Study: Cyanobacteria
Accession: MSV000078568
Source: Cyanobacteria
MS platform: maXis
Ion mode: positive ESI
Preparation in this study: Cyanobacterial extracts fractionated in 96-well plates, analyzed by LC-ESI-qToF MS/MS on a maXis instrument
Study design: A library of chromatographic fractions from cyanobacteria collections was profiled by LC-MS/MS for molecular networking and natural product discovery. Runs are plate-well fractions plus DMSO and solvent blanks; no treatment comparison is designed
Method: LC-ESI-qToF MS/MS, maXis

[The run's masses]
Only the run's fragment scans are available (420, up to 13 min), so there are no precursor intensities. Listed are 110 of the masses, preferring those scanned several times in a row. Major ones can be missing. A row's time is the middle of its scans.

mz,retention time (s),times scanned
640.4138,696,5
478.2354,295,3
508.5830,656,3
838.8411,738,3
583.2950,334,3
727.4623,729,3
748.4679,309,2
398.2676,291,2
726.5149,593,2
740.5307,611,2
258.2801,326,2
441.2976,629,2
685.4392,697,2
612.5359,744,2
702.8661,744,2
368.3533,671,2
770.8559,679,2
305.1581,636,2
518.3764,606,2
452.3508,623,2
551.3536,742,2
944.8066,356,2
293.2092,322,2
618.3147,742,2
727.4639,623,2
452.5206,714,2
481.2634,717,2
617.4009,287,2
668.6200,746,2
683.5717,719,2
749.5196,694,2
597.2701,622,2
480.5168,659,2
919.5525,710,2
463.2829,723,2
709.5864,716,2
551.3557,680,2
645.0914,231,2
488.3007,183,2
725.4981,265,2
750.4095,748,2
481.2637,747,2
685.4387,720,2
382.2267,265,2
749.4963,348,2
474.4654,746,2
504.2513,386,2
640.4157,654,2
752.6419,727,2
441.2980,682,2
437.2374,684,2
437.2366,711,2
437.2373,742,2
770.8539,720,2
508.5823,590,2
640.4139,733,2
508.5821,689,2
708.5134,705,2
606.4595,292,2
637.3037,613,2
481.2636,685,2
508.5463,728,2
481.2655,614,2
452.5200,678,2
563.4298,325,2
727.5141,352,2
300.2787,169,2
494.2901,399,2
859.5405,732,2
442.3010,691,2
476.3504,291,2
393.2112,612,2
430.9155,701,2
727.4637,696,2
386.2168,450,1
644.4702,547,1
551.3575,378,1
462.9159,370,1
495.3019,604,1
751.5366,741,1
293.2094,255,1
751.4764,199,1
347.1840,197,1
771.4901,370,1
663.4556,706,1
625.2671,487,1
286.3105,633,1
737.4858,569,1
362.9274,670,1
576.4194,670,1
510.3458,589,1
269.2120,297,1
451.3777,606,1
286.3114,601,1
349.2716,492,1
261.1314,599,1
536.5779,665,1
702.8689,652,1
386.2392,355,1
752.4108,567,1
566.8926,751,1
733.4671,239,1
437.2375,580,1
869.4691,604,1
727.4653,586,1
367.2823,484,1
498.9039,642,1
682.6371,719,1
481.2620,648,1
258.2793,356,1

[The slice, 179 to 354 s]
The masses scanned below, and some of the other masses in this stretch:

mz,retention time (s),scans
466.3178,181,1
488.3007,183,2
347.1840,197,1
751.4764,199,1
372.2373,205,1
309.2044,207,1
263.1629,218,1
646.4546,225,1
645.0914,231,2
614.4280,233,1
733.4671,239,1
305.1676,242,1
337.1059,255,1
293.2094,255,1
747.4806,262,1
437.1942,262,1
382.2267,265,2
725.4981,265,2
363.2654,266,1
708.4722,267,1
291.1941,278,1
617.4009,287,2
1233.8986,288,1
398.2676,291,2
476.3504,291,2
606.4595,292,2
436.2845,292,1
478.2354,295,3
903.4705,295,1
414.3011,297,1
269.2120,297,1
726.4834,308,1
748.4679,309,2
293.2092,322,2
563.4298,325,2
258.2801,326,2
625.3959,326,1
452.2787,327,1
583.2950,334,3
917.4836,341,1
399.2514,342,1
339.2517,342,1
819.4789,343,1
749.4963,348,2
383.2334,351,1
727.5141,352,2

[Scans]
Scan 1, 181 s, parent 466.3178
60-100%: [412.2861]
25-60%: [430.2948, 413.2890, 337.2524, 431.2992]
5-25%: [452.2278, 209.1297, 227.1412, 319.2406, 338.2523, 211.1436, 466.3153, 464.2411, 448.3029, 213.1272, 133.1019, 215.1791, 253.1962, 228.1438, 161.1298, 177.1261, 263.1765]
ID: [M+H]+ of C26H43NO6, probably glycocholic acid, CC(CCC(=O)NCC(=O)O)C1CCC2C3C(O)CC4CC(O)CCC4(C)C3CC(O)C12C.
Fragment ions: 133.1019 C10H13+; 177.1261 C12H17O+; 213.1272 C15H17O+; 215.1791 C16H23+; 227.1412 C16H19O+; 253.1962 C19H25+; 319.2406 C24H31+; 337.2524 C24H33O+; 338.2523 C16H36NO6+; 412.2861 C26H38NO3+ (loss of 3 H2O); 430.2948 C26H40NO4+ (loss of 2 H2O); 448.3029 C26H42NO5+ (loss of H2O); 466.3153 C26H44NO6+ precursor
Candidates for C26H43NO6 [M+H]+, with the chance of each: glycocholic acid, CC(CCC(=O)NCC(=O)O)C1CCC2C3C(O)CC4CC(O)CCC4(C)C3CC(O)C12C 0.86; something else 0.14

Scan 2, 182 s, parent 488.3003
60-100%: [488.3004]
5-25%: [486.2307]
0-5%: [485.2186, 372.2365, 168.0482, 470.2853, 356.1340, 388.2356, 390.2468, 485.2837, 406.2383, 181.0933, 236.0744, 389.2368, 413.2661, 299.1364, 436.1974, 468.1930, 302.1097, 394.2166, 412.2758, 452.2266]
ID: Comes out with scan 1, and the two masses fit one molecule, C26H43NO6, as [M+H]+ there and [M+Na]+ here. So this ion is probably C26H43NNaO6+.

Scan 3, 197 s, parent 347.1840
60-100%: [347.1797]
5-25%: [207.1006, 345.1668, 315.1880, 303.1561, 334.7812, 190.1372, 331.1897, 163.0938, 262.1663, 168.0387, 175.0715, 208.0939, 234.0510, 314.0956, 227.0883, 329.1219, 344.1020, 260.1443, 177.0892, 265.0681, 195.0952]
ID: Best ion formula, uncertain: C18H28NaO5+. Another ion of the same compound would help confirm this.

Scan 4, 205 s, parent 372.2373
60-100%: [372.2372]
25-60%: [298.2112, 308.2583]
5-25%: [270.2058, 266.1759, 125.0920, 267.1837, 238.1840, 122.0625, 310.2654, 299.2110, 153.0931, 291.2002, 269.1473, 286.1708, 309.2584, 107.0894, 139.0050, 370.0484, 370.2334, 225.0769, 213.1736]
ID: Best ion formula, uncertain: C19H34NO6+.

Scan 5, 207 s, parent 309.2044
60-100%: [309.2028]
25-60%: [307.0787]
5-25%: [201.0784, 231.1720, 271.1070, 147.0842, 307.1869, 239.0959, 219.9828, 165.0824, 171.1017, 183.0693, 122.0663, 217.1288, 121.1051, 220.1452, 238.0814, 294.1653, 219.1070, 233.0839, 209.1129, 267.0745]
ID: Best ion formula, uncertain: C18H29O4+. This scan alone may not settle the call.

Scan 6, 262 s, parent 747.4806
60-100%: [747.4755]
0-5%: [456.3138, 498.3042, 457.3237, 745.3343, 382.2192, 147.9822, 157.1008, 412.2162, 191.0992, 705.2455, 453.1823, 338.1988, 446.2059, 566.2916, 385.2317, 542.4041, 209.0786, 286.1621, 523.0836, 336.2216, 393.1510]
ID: Best ion formula, uncertain: C40H64N6NaO6+. Another ion of the same compound would help confirm this.
Fragment ions: 157.1008 C12H13+; 191.0992 C6H12N6Na+; 453.1823 C20H26N6NaO5+; 747.4755 C40H64N6NaO6+ precursor

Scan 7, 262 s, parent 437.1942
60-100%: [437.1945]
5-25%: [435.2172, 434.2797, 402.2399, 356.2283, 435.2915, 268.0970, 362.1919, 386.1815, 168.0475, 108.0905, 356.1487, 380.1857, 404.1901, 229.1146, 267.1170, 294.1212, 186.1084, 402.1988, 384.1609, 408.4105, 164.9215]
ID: Best ion formula, uncertain: C24H30NaO6+. Another ion of the same compound would help confirm this.

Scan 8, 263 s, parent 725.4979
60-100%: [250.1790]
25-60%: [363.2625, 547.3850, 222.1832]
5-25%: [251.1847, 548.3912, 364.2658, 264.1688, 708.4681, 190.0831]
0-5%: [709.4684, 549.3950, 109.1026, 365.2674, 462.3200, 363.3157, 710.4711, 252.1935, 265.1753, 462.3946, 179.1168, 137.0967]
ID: Best ion formula, uncertain: C40H65N6O6+. This scan alone may not settle the call.
Fragment ions: 190.0831 C6H12N3O4+; 708.4681 C40H62N5O6+ (loss of NH3); 709.4684 C39H61N6O6+ (loss of CH4)
Candidates for C40H64N6O6 [M+H]+, with the chance of each: Almiramide B, C#CCCCCC(C)C(=O)N(C)C(C(=O)N(C)C(C(=O)NC(C(=O)N(C)C(C)C(=O)N(C)C(Cc1ccccc1)C(N)=O)C(C)C)C(C)C)C(C)C 0.24; something else 0.76

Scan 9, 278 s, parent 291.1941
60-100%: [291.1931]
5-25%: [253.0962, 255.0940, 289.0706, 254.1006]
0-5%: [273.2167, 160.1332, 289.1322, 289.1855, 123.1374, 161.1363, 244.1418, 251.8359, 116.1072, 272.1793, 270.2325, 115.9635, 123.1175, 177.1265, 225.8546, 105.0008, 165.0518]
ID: Best ion formula, uncertain: C18H27O3+. This scan alone may not settle the call.

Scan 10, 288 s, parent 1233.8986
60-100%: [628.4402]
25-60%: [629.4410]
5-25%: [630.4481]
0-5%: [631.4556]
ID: The ion is C66H118N10NaO10+. Another ion of the same compound would help confirm this. Much of the strong signal is not assigned to this ion.

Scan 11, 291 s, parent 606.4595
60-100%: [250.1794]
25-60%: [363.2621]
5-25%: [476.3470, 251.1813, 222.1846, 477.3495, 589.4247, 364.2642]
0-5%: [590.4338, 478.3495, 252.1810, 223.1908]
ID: C33H60N5O5+; most likely C33H59N5O5 as [M+H]+. No structure assigned. This scan alone may not settle the call.
Fragment ions: 222.1846 C14H24NO+; 250.1794 C15H24NO2+
Candidates, with the chance of each: dragonamide B, C#CCCCCC(C)C(=O)N(C)C(C(=O)N(C)C(C(=O)N(C)C(C(=O)N(C)C(C(N)=O)C(C)C)C(C)C)C(C)C)C(C)C as [M+H]+ 0.47; C#CCCCCC(C)C(=O)N(C)C(C(=O)N(C)C(C(=O)N(C)C(C(=O)N1CCCC1C(C)=O)C(C)C)C(C)C)C(C)C as [M+NH4]+ (in silico) 0.05; something else 0.48

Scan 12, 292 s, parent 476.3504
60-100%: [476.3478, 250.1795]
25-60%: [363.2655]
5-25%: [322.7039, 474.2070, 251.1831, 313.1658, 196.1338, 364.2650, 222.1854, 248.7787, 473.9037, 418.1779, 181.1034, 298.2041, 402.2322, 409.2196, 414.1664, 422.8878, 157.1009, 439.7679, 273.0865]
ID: C27H46N3O4+; most likely C27H45N3O4 as [M+H]+. No structure assigned. This scan alone may not settle the call.
Fragment ions: 157.1009 C12H13+; 196.1338 C11H18NO2+; 222.1854 C14H24NO+; 250.1795 C15H24NO2+; 364.2650 C25H34NO+; 476.3478 C27H46N3O4+ precursor
Candidates for C27H45N3O4 [M+H]+, with the chance of each: C#CCCCCC(C)C(=O)N(C)C(C(=O)N(C)C(C(=O)N1CCCC1C(C)=O)C(C)C)C(C)C (in silico) 0.15; something else 0.85

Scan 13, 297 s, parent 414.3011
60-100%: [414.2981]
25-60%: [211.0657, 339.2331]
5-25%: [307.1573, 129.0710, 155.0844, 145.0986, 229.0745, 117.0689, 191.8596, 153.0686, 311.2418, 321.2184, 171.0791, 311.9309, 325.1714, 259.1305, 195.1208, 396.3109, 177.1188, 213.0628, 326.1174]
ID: Best ion formula, uncertain: C24H41NNaO3+. Another ion of the same compound would help confirm this.
Fragment ions: 129.0710 C10H9+; 259.1305 C14H20NaO3+; 339.2331 C21H32NaO2+ (loss of C3H9NO); 414.2981 C24H41NNaO3+ precursor

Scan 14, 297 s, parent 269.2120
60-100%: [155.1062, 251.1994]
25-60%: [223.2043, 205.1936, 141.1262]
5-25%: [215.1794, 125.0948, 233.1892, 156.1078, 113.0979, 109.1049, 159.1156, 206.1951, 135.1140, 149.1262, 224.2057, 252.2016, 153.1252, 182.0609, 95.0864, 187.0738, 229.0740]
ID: Best ion formula, uncertain: C16H29O3+.
Fragment ions: 95.0864 C7H11+; 125.0948 C8H13O+; 141.1262 C9H17O+; 155.1062 C9H15O2+; 205.1936 C15H25+ (loss of CH2O2 + H2O); 215.1794 C16H23+ (loss of 3 H2O); 223.2043 C15H27O+ (loss of CH2O2); 233.1892 C16H25O+ (loss of 2 H2O); 251.1994 C16H27O2+ (loss of H2O)

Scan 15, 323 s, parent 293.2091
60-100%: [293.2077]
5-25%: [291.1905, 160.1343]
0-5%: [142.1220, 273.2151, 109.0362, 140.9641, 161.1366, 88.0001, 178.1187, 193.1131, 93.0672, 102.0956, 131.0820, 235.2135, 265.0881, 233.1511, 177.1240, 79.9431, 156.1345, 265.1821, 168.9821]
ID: Best ion formula, uncertain: C18H29O3+. This scan alone may not settle the call.

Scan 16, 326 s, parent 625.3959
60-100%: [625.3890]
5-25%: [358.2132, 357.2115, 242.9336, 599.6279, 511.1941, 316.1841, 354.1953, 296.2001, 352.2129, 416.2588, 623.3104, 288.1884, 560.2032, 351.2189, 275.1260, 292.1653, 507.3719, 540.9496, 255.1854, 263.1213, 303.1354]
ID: Best ion formula, uncertain: C32H58NaO10+. Another ion of the same compound would help confirm this.

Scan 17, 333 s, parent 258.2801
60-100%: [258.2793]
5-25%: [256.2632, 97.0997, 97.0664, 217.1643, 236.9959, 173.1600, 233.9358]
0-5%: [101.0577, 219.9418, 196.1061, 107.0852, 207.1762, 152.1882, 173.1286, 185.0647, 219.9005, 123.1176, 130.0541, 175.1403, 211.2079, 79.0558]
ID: Best ion formula, uncertain: C16H36NO+. This scan alone may not settle the call.

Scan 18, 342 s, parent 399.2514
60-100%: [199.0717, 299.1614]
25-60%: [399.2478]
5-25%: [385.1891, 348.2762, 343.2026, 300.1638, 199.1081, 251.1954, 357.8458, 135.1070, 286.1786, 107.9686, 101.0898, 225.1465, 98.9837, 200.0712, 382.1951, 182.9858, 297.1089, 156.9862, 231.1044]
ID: [M+H]+ of C18H39O7P; a weak lead is Tri(butoxyethyl)phosphate, CCCCOCCOP(=O)(OCCOCCCC)OCCOCCCC or something close to it. Likely class: Organic phosphoric acids and derivatives.
Fragment ions: 98.9837 H4O4P+; 199.0717 C6H16O5P+; 199.1081 C7H20O4P+; 299.1614 C12H28O6P+; 399.2478 C18H40O7P+ precursor
Candidates for C18H39O7P [M+H]+, with the chance of each: Tri(butoxyethyl)phosphate, CCCCOCCOP(=O)(OCCOCCCC)OCCOCCCC 0.63; tris[1-(2-methylpropoxy)ethyl] phosphate, CC(C)COC(C)OP(=O)(OC(C)OCC(C)C)OC(C)OCC(C)C 0.16; something else 0.21

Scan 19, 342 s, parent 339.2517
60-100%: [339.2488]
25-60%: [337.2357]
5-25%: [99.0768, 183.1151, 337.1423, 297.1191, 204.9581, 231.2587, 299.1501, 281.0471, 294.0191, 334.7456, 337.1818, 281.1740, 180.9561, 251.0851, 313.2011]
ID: Best ion formula, uncertain: C20H35O4+. This scan alone may not settle the call.

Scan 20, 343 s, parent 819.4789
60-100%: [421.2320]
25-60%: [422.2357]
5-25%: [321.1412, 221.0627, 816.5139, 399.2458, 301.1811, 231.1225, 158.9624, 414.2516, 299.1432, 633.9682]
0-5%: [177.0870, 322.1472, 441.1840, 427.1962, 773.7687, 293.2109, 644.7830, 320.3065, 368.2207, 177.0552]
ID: Elutes with scan 18, and together they fit one molecule, C18H39O7P, as [M+H]+ there and [2M+Na]+ here. So this ion is probably C36H78NaO14P2+.

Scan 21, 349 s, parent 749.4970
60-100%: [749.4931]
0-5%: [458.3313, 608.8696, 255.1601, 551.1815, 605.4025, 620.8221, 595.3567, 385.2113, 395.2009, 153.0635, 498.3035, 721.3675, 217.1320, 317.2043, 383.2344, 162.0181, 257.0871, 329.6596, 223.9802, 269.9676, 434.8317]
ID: C40H66N6NaO6+; most likely C40H66N6O6 as [M+Na]+. No structure assigned. Likely class: Carboxylic acids and derivatives. Another ion of the same compound would help confirm this.

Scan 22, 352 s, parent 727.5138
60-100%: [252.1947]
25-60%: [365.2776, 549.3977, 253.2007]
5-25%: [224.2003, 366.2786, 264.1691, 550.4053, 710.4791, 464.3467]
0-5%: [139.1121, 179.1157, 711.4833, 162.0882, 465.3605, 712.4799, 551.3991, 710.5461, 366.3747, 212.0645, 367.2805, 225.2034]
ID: Appears at about the same time as scan 21, and the two masses fit one molecule, C40H66N6O6, as [M+Na]+ there and [M+H]+ here. The ion is then C40H67N6O6+.
Fragment ions: 139.1121 C9H15O+; 224.2003 C14H26NO+; 252.1947 C15H26NO2+; 710.4791 C40H64N5O6+ (loss of NH3); 711.4833 C39H63N6O6+ (loss of CH4)
Candidates for C40H66N6O6 [M+H]+, with the chance of each: Almiramide C, C=CCCCCC(C)C(=O)N(C)C(C(=O)N(C)C(C(=O)NC(C(=O)N(C)C(C)C(=O)N(C)C(Cc1ccccc1)C(N)=O)C(C)C)C(C)C)C(C)C 0.48; something else 0.52

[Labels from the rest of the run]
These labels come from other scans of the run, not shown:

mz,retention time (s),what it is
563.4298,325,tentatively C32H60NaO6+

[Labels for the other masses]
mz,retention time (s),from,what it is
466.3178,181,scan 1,"likely glycocholic acid, C26H43NO6 [M+H]+"
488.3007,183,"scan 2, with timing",probably [M+Na]+ of the molecule that gives 466.3178 (likely glycocholic acid)
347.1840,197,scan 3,tentatively C18H28NaO5+
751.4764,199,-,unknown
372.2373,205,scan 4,tentatively C19H34NO6+
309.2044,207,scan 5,tentatively C18H29O4+
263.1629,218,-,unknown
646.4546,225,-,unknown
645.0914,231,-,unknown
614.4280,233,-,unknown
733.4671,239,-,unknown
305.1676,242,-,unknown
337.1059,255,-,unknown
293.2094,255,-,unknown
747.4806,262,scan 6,tentatively C40H64N6NaO6+
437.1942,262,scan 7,tentatively C24H30NaO6+
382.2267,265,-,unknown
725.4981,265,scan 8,tentatively C40H65N6O6+
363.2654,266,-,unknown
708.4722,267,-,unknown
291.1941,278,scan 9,tentatively C18H27O3+
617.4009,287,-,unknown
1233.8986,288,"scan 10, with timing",probably [2M+Na]+ of the molecule that gives 606.4595 (C33H59N5O5)
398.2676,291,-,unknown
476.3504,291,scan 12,probably C27H45N3O4 [M+H]+
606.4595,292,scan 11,probably C33H59N5O5 [M+H]+
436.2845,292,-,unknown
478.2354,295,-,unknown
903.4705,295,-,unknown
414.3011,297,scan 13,tentatively C24H41NNaO3+
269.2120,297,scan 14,tentatively C16H29O3+
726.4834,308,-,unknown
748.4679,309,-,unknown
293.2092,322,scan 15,tentatively C18H29O3+
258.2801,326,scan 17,tentatively C16H36NO+
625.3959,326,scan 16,tentatively C32H58NaO10+
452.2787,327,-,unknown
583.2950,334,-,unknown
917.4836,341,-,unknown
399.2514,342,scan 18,"tentatively Tri(butoxyethyl)phosphate or an isomer, C18H39O7P [M+H]+, usually a lab contaminant"
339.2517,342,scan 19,tentatively C20H35O4+
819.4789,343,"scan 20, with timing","probably [2M+Na]+ of the molecule that gives 399.2514 (tentatively Tri(butoxyethyl)phosphate or an isomer), usually a lab contaminant"
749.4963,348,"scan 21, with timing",probably [M+Na]+ of the molecule that gives 727.5141 (C40H66N6O6)
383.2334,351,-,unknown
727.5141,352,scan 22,probably C40H66N6O6 [M+H]+

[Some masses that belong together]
- At 181 s, 2 masses probably come from one molecule, likely glycocholic acid (C26H43NO6): 466.3178 [M+H]+ and 488.3007 [M+Na]+.
- At 292 s, 2 masses probably come from one molecule, C33H59N5O5: 606.4595 [M+H]+ and 1233.8986 [2M+Na]+.
- At 342 s, 2 masses probably come from one molecule, tentatively Tri(butoxyethyl)phosphate or an isomer (C18H39O7P), usually a lab contaminant: 399.2514 [M+H]+ and 819.4789 [2M+Na]+.
- At 352 s, 2 masses probably come from one molecule, C40H66N6O6: 727.5141 [M+H]+ and 749.4963 [M+Na]+.